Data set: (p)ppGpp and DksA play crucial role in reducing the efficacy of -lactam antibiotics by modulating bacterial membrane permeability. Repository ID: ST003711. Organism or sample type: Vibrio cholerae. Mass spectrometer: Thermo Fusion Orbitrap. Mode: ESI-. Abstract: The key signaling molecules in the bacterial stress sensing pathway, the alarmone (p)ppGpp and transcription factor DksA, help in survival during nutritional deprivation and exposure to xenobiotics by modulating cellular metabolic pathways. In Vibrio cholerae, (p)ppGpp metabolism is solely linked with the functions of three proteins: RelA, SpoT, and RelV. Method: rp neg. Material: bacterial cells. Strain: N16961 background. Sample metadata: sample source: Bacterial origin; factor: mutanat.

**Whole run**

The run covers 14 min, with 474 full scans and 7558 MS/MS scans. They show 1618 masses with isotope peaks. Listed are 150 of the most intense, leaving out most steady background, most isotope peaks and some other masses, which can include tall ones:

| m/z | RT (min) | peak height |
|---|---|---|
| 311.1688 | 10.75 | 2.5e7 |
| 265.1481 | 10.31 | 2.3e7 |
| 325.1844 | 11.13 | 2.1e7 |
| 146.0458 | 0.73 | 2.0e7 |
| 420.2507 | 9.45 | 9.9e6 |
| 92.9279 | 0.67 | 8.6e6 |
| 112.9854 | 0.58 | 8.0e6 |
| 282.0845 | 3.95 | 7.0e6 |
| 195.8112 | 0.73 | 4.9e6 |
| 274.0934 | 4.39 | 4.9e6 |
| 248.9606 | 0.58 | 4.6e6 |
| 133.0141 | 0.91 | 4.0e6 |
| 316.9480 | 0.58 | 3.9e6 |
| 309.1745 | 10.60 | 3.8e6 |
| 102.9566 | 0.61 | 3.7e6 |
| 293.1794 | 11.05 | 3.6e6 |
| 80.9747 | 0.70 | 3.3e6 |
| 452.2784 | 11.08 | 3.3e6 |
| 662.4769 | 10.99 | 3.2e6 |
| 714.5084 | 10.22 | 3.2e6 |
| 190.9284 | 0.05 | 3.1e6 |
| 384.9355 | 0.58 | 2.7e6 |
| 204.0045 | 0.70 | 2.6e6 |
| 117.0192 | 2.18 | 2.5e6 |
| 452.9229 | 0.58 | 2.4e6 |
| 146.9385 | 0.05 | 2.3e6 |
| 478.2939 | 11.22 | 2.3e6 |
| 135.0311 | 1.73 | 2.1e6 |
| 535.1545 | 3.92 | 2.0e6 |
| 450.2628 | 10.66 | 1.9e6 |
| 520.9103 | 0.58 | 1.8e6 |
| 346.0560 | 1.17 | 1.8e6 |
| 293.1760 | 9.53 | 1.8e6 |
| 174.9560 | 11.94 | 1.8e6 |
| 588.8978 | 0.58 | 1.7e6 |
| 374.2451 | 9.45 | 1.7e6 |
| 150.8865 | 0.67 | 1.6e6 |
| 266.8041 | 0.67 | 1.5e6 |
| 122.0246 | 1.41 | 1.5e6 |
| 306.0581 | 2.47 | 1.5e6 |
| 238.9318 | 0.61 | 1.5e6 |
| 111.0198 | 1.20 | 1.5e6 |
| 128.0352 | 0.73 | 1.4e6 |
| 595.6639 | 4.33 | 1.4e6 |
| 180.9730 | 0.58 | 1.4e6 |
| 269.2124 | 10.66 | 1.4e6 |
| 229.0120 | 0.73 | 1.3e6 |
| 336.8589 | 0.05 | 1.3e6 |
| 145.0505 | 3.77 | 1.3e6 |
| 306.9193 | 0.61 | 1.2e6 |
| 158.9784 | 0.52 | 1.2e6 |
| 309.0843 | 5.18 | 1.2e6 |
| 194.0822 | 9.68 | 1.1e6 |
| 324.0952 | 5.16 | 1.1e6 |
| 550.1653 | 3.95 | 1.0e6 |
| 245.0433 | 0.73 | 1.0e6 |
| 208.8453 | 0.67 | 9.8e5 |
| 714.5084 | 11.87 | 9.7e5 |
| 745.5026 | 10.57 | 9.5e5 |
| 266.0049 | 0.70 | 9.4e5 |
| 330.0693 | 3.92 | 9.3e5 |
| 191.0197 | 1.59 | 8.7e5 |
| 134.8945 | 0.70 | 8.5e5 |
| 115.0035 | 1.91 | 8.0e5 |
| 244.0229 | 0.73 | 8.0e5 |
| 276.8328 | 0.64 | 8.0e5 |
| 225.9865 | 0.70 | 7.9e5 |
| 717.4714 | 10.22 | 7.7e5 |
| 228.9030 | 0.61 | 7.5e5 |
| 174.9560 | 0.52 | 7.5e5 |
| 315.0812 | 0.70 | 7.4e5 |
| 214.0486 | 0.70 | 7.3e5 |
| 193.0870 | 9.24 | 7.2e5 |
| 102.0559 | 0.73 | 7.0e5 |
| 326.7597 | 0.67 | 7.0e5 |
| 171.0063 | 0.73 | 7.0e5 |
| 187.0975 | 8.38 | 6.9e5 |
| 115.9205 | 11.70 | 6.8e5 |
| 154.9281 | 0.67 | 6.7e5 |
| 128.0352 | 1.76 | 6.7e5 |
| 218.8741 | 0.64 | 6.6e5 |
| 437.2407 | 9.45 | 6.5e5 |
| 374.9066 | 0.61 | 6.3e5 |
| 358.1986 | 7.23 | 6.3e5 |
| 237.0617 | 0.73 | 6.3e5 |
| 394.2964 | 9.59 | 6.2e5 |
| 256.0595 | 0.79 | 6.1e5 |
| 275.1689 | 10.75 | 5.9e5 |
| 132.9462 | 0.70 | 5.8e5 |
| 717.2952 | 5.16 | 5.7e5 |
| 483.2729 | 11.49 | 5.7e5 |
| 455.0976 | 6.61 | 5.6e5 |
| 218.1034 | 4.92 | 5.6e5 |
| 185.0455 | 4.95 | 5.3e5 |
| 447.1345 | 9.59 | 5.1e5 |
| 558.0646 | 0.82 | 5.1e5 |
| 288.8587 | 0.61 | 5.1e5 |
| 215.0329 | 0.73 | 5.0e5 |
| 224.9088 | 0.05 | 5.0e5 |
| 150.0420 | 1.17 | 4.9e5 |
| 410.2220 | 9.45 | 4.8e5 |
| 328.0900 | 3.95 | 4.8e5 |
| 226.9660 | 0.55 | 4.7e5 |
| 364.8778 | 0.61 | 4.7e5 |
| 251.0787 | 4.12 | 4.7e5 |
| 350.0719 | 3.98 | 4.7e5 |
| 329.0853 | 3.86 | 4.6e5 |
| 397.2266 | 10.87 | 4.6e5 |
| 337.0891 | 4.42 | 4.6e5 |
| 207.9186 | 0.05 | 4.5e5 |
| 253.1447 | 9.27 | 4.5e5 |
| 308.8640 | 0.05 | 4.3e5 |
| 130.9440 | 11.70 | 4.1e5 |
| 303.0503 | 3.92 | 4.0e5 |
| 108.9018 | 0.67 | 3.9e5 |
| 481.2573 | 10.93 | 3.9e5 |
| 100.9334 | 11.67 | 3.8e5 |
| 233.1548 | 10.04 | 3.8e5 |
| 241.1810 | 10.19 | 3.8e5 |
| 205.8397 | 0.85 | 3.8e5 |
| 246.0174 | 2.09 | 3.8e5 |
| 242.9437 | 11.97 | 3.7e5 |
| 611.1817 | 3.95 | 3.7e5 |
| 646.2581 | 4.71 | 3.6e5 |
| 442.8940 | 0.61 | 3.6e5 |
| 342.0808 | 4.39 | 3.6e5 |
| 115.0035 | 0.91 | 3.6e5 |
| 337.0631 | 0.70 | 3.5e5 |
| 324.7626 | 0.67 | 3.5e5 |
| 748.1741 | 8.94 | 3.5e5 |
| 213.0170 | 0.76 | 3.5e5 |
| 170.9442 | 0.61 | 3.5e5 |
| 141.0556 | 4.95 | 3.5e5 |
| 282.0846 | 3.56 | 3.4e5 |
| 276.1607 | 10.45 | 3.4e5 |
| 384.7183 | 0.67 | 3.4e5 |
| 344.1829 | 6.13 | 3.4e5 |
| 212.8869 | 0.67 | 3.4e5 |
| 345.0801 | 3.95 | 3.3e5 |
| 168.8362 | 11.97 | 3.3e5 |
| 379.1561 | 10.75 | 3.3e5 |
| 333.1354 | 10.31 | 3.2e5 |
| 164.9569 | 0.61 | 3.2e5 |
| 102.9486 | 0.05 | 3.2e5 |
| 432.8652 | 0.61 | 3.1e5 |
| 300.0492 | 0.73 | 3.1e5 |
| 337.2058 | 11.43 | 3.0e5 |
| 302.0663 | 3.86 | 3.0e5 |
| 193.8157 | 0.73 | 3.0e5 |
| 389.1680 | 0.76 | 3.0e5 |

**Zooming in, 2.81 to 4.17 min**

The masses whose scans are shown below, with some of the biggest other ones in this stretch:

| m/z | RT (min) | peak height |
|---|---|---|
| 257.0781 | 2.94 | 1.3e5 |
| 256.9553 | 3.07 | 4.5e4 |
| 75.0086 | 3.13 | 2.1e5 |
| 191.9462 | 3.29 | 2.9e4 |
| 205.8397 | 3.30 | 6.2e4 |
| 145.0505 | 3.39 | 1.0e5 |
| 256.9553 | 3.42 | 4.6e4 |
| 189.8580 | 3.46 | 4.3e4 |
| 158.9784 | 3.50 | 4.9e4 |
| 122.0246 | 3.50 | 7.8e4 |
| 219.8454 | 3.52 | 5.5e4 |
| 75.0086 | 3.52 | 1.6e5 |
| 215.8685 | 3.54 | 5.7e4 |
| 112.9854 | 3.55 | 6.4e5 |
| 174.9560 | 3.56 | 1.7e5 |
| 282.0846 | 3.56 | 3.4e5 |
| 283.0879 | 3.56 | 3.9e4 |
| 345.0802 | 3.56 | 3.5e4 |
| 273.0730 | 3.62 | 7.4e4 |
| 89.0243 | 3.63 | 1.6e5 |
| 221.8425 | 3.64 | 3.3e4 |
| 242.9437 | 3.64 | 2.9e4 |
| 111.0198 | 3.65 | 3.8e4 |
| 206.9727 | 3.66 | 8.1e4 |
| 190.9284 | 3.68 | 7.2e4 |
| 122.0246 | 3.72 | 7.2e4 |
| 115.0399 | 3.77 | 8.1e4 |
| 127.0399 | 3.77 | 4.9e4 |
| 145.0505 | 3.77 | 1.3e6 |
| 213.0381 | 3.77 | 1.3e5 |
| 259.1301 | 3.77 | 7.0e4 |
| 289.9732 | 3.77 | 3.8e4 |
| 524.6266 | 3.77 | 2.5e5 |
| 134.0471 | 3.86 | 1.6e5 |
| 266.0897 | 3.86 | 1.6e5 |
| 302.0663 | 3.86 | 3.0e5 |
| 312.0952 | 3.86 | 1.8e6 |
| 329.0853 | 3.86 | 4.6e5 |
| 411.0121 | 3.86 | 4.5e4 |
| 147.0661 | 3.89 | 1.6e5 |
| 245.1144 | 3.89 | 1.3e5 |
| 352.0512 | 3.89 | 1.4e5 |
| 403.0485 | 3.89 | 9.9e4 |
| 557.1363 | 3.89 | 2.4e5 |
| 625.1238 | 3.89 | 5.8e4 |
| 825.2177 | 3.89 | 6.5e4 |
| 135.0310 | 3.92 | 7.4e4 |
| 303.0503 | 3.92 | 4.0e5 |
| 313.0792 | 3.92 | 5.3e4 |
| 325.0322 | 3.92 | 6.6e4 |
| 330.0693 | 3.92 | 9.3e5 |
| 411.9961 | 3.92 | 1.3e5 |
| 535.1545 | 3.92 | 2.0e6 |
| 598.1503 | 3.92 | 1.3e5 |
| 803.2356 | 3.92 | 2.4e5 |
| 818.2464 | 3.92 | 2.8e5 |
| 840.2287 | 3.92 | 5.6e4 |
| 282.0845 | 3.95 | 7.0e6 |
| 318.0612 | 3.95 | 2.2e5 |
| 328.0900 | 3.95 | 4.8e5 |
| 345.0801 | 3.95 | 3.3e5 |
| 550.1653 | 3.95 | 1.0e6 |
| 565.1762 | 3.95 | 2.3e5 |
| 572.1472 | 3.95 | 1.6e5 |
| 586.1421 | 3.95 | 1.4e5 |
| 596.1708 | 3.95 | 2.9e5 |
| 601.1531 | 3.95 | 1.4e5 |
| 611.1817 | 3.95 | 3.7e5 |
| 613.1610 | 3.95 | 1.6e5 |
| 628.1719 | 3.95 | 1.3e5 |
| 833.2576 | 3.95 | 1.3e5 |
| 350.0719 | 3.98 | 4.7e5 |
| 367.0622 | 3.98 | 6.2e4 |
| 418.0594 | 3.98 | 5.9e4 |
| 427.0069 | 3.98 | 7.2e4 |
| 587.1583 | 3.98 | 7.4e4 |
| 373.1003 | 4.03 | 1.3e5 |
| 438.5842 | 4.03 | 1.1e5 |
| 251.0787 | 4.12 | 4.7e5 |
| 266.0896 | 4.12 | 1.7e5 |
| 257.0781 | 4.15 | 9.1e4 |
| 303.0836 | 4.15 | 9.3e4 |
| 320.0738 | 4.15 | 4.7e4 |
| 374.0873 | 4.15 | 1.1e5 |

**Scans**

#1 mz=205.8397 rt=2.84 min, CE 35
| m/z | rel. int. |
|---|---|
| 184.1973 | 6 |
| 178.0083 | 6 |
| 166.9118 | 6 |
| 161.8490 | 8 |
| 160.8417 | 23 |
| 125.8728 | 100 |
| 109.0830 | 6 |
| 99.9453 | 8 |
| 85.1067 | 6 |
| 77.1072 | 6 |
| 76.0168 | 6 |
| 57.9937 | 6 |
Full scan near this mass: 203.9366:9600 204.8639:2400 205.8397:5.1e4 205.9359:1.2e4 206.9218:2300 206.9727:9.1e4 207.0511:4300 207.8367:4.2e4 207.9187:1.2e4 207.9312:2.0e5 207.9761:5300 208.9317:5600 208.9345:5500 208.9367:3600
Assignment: Reads as inorganic or metal-containing ion. (p = 0.80)

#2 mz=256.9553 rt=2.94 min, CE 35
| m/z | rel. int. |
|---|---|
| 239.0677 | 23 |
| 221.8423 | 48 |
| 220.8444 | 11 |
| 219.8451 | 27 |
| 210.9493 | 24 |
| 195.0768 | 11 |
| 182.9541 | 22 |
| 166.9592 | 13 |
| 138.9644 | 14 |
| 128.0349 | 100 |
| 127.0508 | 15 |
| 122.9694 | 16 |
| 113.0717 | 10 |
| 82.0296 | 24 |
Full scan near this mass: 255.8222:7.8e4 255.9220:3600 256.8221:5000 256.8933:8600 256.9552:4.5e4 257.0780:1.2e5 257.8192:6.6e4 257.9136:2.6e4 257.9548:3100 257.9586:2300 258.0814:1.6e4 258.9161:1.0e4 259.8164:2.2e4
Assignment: Reads as inorganic or metal-containing ion. A better scan would help confirm this. (p = 0.78) The spectrum may be mixed.

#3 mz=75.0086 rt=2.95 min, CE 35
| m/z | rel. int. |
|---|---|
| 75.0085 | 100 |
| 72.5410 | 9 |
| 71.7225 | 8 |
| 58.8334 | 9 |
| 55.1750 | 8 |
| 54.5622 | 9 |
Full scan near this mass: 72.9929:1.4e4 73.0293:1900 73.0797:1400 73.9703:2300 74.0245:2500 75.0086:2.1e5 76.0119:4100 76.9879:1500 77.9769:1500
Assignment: Composition C2H3O3-; not identified further. A better scan would help confirm this.

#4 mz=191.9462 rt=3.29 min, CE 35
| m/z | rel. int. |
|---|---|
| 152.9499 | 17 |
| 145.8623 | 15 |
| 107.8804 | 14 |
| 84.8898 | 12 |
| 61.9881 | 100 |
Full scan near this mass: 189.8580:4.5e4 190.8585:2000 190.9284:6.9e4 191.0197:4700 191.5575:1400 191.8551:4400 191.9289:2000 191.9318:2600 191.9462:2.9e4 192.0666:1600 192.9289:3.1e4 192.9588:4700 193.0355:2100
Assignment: Reads as inorganic or metal-containing ion. (p = 0.65)

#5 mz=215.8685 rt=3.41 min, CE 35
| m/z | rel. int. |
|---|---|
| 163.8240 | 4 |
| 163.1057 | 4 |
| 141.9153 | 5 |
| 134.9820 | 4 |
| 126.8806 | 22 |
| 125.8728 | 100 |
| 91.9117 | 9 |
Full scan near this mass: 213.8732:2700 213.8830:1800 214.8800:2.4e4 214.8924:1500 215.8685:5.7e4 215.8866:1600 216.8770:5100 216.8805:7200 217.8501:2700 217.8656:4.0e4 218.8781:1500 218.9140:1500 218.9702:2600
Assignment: Reads as inorganic or metal-containing ion. (p = 0.80)

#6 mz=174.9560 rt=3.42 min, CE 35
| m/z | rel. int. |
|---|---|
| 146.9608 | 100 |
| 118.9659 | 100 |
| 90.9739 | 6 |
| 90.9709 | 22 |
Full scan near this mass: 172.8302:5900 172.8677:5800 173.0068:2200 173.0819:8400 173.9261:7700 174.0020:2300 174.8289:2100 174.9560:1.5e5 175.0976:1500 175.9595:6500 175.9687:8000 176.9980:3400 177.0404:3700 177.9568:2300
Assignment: Likely calcium adduct ion: CaC3H3O6-. (p = 0.89)

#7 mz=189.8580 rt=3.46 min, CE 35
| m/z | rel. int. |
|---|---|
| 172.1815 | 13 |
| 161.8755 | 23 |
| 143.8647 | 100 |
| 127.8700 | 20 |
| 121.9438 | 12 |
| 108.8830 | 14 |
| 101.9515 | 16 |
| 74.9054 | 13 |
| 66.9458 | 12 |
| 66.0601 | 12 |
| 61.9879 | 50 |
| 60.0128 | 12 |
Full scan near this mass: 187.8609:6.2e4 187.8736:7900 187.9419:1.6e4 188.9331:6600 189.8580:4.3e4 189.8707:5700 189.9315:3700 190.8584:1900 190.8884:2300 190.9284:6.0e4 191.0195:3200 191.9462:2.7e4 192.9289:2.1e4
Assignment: Reads as inorganic or metal-containing ion. (p = 0.80)

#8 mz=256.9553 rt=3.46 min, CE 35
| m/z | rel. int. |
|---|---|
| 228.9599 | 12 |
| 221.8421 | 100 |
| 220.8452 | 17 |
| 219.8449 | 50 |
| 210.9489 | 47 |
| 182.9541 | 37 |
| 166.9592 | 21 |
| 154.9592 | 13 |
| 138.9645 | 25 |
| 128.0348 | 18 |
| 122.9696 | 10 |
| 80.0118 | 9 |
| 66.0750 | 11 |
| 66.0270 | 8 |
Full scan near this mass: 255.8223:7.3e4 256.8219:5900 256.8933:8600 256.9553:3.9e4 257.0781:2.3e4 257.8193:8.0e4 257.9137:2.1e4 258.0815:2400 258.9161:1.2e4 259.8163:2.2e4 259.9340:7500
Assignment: Reads as inorganic or metal-containing ion. (p = 0.80)

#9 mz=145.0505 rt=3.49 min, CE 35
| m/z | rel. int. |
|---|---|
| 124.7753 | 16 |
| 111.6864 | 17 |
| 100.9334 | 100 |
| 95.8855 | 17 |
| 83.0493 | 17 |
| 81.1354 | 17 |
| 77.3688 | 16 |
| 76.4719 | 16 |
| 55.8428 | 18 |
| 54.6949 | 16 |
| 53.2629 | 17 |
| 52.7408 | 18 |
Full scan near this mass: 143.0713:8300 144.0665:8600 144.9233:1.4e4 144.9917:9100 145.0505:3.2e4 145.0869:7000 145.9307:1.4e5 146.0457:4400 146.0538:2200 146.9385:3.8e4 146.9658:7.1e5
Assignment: Ion formula probably C6H9O4-. Some main peaks are unassigned, so the spectrum may be mixed.

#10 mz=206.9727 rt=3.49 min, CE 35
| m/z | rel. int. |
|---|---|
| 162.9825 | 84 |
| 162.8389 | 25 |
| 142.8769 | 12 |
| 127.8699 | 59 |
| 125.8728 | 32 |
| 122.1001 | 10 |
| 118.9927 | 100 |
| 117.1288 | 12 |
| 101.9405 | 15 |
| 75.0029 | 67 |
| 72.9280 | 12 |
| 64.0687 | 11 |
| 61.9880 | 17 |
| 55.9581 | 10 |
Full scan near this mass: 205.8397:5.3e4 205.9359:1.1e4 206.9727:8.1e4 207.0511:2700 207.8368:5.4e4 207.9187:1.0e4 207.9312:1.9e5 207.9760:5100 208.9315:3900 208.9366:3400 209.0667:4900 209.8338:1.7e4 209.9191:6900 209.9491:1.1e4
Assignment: Reads as inorganic or metal-containing ion. (p = 0.80)

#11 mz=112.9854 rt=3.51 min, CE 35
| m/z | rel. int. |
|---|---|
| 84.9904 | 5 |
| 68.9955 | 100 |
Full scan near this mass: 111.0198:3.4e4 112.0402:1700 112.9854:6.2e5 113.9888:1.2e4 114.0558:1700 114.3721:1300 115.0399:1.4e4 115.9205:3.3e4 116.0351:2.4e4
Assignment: [M-H]- of C2HF3O2; best candidate, uncertain: Trifluoroacetic acid, O=C(O)C(F)(F)F. (p = 0.51).
Peaks:
  m/z 68.9955 CF3- (CO2 lost)
  m/z 84.9904 CF3O- (CO lost)
Structure candidates for C2HF3O2 [M-H]-, most likely first:
  Trifluoroacetic acid, O=C(O)C(F)(F)F: 51%
  something else: 49%

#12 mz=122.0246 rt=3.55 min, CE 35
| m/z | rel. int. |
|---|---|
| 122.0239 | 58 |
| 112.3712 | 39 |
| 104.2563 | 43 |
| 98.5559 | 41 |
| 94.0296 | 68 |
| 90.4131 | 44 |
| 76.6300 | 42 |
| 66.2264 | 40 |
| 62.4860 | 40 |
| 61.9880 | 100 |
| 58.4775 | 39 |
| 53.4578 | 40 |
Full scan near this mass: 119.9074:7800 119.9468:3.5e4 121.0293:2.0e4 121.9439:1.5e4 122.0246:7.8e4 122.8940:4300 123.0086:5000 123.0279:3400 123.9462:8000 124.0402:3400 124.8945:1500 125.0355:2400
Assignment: Ion formula probably C6H4NO2-. Some main peaks are unassigned, so the spectrum may be mixed.

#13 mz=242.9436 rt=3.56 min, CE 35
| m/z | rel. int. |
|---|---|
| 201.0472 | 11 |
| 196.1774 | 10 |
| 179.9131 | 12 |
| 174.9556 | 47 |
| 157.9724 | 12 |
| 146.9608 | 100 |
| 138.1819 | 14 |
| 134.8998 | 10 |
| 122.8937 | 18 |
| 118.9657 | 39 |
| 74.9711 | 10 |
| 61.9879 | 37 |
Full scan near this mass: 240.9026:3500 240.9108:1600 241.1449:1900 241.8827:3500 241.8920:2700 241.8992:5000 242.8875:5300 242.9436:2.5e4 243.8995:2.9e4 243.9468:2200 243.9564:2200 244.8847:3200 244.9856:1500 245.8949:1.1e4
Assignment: Reads as inorganic or metal-containing ion. (p = 0.80)

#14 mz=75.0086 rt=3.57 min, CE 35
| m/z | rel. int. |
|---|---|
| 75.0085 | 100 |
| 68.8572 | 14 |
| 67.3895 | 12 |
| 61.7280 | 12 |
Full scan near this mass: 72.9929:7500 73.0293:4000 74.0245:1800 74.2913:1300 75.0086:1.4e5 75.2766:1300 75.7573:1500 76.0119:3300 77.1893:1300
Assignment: Composition C2H3O3-; not identified further. A better scan would help confirm this.

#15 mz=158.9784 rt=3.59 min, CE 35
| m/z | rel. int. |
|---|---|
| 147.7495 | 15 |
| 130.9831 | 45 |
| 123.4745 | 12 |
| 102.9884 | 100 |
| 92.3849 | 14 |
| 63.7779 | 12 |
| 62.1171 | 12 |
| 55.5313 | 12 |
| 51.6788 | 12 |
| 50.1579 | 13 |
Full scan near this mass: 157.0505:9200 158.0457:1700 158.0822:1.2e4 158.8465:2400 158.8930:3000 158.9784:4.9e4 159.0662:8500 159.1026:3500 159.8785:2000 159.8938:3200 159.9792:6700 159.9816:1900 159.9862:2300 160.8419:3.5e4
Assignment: Likely magnesium adduct ion: MgC3H3O6-. A better scan would help confirm this. (p = 0.84)

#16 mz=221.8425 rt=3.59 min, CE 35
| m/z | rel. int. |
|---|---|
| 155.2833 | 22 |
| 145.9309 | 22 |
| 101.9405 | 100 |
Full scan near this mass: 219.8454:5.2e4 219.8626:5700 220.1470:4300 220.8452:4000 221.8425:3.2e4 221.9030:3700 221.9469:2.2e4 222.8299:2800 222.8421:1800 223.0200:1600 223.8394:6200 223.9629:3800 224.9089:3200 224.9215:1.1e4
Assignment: Reads as inorganic or metal-containing ion. A better scan would help confirm this. (p = 0.78)

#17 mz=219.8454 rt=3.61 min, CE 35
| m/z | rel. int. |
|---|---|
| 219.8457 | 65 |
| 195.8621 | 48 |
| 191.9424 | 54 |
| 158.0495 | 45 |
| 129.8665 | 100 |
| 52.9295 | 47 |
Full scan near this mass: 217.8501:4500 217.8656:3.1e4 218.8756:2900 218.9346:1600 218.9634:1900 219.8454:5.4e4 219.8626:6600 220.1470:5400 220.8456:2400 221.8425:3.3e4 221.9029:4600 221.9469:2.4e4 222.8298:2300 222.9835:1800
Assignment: Reads as inorganic or metal-containing ion. (p = 0.65)

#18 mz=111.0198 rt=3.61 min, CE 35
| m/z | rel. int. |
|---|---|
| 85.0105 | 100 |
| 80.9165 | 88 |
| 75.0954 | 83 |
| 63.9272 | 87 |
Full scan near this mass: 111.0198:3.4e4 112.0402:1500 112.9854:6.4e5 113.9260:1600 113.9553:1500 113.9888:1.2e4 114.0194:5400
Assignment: Ion formula probably C4H3N2O2-. Possibly formed in the source. Some main peaks are unassigned, so the spectrum may be mixed.

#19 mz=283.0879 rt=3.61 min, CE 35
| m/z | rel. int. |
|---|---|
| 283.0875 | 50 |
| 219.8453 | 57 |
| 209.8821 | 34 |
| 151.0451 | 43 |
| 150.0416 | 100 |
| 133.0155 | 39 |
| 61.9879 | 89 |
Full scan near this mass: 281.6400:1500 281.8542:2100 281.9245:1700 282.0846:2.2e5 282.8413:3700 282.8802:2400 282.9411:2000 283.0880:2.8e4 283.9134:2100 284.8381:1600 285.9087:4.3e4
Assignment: Composition C10H12N5O5-; not identified further. What was isolated is the M+1 isotope of that ion. (p = 0.97)

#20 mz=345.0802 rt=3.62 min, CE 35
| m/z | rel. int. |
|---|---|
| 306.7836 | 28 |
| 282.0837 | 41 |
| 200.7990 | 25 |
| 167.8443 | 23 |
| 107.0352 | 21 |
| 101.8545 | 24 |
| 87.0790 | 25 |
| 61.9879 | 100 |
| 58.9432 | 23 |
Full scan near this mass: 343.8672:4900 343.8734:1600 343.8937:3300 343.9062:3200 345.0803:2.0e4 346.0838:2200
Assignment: No confident match or formula.

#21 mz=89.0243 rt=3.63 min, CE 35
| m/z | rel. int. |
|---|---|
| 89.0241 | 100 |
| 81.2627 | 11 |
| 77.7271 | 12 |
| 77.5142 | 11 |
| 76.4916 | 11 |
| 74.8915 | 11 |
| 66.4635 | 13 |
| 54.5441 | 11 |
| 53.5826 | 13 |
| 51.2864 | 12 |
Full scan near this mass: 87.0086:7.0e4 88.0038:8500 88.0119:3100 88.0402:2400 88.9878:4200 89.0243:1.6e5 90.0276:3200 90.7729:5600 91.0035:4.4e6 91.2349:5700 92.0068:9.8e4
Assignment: Ion formula probably C3H5O3-. Possibly formed in the source. Some main peaks are unassigned, so the spectrum may be mixed.

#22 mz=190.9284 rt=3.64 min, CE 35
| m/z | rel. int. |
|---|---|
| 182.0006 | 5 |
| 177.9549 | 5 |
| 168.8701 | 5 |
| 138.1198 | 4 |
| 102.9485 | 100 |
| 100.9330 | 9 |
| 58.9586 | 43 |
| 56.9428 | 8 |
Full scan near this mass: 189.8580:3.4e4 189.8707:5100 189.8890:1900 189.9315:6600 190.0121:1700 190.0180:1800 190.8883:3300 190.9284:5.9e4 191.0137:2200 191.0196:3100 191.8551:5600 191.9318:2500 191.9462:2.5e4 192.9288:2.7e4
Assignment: Reads as inorganic or metal-containing ion. (p = 0.80)

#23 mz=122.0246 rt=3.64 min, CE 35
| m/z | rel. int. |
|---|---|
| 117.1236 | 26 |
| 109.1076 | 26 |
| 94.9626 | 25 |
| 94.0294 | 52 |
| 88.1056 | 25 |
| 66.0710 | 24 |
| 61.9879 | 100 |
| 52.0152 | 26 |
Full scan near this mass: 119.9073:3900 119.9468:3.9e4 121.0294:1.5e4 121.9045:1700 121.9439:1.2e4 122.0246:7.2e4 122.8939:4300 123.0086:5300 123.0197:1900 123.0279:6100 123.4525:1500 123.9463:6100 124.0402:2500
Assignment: Ion formula probably C6H4NO2-. A better scan would help confirm this. Some main peaks are unassigned, so the spectrum may be mixed.

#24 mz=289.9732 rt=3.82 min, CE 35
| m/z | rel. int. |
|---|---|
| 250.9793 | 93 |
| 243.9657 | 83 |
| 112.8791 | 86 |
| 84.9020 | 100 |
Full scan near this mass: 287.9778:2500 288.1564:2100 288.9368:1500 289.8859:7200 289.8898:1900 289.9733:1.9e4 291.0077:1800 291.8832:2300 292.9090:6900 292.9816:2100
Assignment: Reads as inorganic or metal-containing ion. (p = 0.65)

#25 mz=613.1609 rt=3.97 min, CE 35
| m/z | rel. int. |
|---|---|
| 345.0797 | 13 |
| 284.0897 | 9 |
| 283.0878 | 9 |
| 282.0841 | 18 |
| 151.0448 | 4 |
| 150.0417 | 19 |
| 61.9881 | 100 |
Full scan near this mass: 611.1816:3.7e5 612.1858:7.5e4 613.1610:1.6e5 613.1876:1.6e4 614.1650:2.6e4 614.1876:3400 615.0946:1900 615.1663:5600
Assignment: Unassigned.

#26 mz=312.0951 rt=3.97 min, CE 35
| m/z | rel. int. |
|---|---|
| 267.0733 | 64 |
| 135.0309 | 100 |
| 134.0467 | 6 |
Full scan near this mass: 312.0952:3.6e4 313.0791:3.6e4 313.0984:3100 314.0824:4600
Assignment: Ion formula probably C11H14N5O6-. (p = 0.84).
Peaks:
  m/z 135.0309 C5H3N4O- (C6H11NO5 lost)
  m/z 267.0733 C10H11N4O5- (CH3NO lost)

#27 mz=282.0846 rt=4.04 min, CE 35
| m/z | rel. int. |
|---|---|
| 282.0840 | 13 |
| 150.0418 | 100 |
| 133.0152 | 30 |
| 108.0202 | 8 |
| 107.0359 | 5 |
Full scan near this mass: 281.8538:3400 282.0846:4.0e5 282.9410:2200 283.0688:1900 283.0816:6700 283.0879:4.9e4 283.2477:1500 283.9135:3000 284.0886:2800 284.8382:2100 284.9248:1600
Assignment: [M-H]- of Guanosine (C10H13N5O5); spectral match. Nc1nc(=O)c2ncn(C3OC(CO)C(O)C3O)c2[nH]1.
Peaks:
  m/z 107.0359 C4H3N4- (C6H9NO5 lost)
  m/z 108.0202 C4H2N3O- (C6H10N2O4 lost)
  m/z 150.0418 C5H4N5O- (C5H8O4 lost)
  m/z 282.0840 C10H12N5O5- precursor

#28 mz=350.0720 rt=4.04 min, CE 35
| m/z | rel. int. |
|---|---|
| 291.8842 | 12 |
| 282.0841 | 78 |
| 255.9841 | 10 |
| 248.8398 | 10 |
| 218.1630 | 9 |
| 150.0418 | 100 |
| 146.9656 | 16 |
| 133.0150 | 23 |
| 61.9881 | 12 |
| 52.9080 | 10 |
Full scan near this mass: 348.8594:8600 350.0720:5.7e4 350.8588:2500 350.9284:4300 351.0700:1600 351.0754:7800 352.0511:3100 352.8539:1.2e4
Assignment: Appears at about the same time as scan 27, and the two masses fit one molecule, C10H13N5O5, as [M-H]- there and [M-H+HCOONa]- here. So this ion is probably C11H13N5NaO7-.
Peaks:
  m/z 150.0418 C5H4N5O-
  m/z 282.0841 C10H12N5O5- (CHNaO2 lost)

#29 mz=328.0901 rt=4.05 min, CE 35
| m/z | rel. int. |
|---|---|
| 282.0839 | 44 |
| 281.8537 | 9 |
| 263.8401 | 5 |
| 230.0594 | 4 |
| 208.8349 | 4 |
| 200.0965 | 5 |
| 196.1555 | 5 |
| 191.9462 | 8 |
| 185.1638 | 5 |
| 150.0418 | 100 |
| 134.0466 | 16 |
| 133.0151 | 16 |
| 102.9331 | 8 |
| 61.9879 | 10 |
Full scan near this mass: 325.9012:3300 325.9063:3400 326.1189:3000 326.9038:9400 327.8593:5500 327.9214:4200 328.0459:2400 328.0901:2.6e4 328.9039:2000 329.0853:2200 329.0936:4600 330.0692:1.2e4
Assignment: Elutes with scan 27, and together they fit one molecule, C10H13N5O5, as [M-H]- there and [M+HCOO]- here. That would make the ion C11H14N5O7-.
Peaks:
  m/z 150.0418 C5H4N5O- (C6H10O6 lost)
  m/z 282.0839 C10H12N5O5- (CH2O2 lost)

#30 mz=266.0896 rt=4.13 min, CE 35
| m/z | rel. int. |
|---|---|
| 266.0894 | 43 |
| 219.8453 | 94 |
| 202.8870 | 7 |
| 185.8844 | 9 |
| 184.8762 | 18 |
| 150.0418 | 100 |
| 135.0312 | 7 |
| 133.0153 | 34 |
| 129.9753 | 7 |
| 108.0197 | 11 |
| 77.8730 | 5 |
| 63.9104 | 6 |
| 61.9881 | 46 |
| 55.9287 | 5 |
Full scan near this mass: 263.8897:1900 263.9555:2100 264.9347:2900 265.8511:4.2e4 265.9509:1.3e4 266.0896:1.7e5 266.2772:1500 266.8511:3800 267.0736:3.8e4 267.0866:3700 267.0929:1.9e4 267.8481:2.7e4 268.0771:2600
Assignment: Composition C10H12N5O4-; not identified further. (p = 1.00). Class: Purine nucleosides.
Peaks:
  m/z 108.0197 C4H2N3O- (C6H10N2O3 lost)
  m/z 135.0312 C5H3N4O- (C5H9NO3 lost)
  m/z 150.0418 C5H4N5O- (C5H8O3 lost)
  m/z 266.0894 C10H12N5O4- precursor

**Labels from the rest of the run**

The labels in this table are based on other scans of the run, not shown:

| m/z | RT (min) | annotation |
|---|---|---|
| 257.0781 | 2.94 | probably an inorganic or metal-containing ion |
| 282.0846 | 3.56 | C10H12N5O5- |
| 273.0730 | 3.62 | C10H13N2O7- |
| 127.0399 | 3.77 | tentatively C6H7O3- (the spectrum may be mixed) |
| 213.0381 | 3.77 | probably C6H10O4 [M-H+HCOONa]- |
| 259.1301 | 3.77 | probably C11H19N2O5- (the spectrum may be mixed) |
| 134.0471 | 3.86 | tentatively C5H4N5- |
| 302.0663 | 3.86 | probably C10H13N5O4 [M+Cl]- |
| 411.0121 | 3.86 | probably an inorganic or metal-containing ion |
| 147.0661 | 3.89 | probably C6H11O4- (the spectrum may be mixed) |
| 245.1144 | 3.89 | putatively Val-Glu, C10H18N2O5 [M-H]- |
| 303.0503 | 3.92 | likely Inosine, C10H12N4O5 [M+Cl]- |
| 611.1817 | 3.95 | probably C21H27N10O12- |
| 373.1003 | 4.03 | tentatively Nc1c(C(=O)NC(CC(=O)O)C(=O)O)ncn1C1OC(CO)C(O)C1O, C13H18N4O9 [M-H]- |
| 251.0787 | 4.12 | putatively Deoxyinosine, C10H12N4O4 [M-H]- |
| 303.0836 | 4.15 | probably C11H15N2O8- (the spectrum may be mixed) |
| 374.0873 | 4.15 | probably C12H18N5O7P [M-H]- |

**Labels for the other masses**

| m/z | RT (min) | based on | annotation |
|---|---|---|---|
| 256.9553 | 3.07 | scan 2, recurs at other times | probably an inorganic or metal-containing ion (perhaps background, or a peak's tail) |
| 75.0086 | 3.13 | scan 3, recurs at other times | probably C2H3O3- (perhaps background, or a peak's tail) |
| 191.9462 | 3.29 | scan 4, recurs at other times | probably an inorganic or metal-containing ion (perhaps background, or a peak's tail) |
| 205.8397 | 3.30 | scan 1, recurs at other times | probably an inorganic or metal-containing ion (perhaps background, or a peak's tail) |
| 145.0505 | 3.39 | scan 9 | tentatively C6H9O4- (the spectrum may be mixed) |
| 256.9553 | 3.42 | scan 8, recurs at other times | probably an inorganic or metal-containing ion (perhaps background, or a peak's tail) |
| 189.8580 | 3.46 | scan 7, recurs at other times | probably an inorganic or metal-containing ion (perhaps background, or a peak's tail) |
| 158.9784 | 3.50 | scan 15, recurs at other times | probably a magnesium adduct ion (perhaps background, or a peak's tail) |
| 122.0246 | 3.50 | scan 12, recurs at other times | tentatively C6H4NO2- (the spectrum may be mixed) (perhaps background, or a peak's tail) |
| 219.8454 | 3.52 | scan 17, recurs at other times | probably an inorganic or metal-containing ion (perhaps background, or a peak's tail) |
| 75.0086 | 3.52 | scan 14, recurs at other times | probably C2H3O3- (perhaps background, or a peak's tail) |
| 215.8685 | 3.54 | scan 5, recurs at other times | probably an inorganic or metal-containing ion (perhaps background, or a peak's tail) |
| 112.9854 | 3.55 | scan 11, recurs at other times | tentatively Trifluoroacetic acid, C2HF3O2 [M-H]-, usually a lab contaminant (perhaps background, or a peak's tail) |
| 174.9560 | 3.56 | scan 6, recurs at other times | probably a calcium adduct ion (perhaps background, or a peak's tail) |
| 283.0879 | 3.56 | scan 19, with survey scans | probably an isotope peak of 282.0846 |
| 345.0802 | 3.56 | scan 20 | not assigned |
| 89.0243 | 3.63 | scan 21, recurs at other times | tentatively C3H5O3- (the spectrum may be mixed) (perhaps background, or a peak's tail) |
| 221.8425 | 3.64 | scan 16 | probably an inorganic or metal-containing ion |
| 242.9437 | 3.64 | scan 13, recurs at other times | probably an inorganic or metal-containing ion (perhaps background, or a peak's tail) |
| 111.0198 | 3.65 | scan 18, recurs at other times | tentatively C4H3N2O2- (the spectrum may be mixed) (perhaps background, or a peak's tail) |
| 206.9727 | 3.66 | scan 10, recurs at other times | probably an inorganic or metal-containing ion (perhaps background, or a peak's tail) |
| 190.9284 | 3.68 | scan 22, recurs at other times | probably an inorganic or metal-containing ion (perhaps background, or a peak's tail) |
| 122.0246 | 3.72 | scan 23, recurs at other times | tentatively C6H4NO2- (the spectrum may be mixed) (perhaps background, or a peak's tail) |
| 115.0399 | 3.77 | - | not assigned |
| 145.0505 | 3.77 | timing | probably [M-H]- of the molecule that gives 213.0381 (C6H10O4) |
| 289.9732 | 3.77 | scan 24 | probably an inorganic or metal-containing ion |
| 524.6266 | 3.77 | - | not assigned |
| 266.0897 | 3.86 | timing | probably [M-H]- of the molecule that gives 302.0663 (C10H13N5O4) |
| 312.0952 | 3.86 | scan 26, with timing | probably [M+HCOO]- of the molecule that gives 302.0663 (C10H13N5O4) |
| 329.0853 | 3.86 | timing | probably [M+NO3]- of the molecule that gives 302.0663 (C10H13N5O4) |
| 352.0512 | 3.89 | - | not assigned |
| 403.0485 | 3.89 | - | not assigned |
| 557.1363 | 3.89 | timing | probably [2M+Na-2H]- of the molecule that gives 303.0503 (likely Inosine) |
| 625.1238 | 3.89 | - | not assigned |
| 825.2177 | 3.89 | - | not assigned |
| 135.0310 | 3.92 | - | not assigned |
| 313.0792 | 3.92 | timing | probably [M+HCOO]- of the molecule that gives 303.0503 (likely Inosine) |
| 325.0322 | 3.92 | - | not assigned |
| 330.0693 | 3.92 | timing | probably [M+NO3]- of the molecule that gives 303.0503 (likely Inosine) |
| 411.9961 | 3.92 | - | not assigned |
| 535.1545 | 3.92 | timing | probably [2M-H]- of the molecule that gives 303.0503 (likely Inosine) |
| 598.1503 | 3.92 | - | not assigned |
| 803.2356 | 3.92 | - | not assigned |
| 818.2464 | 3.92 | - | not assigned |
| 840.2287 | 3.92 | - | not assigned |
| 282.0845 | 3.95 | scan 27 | putatively Guanosine, C10H13N5O5 [M-H]- |
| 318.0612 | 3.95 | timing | probably [M+Cl]- of the molecule that gives 282.0845 (putatively Guanosine) |
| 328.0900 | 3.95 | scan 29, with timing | probably [M+HCOO]- of the molecule that gives 282.0845 (putatively Guanosine) |
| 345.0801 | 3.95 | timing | probably [M+NO3]- of the molecule that gives 282.0845 (putatively Guanosine) |
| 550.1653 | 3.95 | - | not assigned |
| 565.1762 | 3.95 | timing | probably [2M-H]- of the molecule that gives 282.0845 (putatively Guanosine) |
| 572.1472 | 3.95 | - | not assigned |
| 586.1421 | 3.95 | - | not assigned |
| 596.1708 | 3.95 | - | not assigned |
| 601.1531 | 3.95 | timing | probably [M+Cl]- of the molecule that gives 611.1817 (C20H26N10O10) |
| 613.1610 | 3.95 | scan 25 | not assigned |
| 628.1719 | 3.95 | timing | probably [M+NO3]- of the molecule that gives 611.1817 (C20H26N10O10) |
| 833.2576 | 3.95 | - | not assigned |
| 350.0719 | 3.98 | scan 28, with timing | probably [M-H+HCOONa]- of the molecule that gives 282.0845 (putatively Guanosine) |
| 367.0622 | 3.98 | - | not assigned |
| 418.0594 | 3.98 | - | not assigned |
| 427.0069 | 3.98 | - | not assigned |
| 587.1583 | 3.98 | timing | probably [2M+Na-2H]- of the molecule that gives 282.0845 (putatively Guanosine) |
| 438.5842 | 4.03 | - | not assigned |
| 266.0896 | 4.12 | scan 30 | C10H12N5O4- |
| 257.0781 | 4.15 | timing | probably [M-H]- of the molecule that gives 303.0836 (C10H14N2O6) |
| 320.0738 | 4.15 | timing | probably [M+NO3]- of the molecule that gives 303.0836 (C10H14N2O6) |

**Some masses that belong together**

- At 3.77 min, 2 masses probably come from one molecule, C6H10O4: 213.0381 [M-H+HCOONa]- and 145.0505 [M-H]-.
- At 3.86 min, 4 masses probably come from one molecule, C10H13N5O4: 302.0663 [M+Cl]-, 266.0897 [M-H]-, 312.0952 [M+HCOO]- and 329.0853 [M+NO3]-.
- At 3.92 min, 5 masses probably come from one molecule, likely Inosine (C10H12N4O5): 303.0503 [M+Cl]-, 313.0792 [M+HCOO]-, 330.0693 [M+NO3]-, 535.1545 [2M-H]- and 557.1363 [2M+Na-2H]-.
- At 3.95 min, 7 masses probably come from one molecule, putatively Guanosine (C10H13N5O5): 282.0845 [M-H]-, 328.0900 [M+HCOO]-, 318.0612 [M+Cl]-, 345.0801 [M+NO3]-, 350.0719 [M-H+HCOONa]-, 565.1762 [2M-H]- and 587.1583 [2M+Na-2H]-.
- At 3.95 min, 3 masses probably come from one molecule, C20H26N10O10: 611.1817 [M+HCOO]-, 601.1531 [M+Cl]- and 628.1719 [M+NO3]-.
- At 4.15 min, 3 masses probably come from one molecule, C10H14N2O6: 303.0836 [M+HCOO]-, 257.0781 [M-H]- and 320.0738 [M+NO3]-.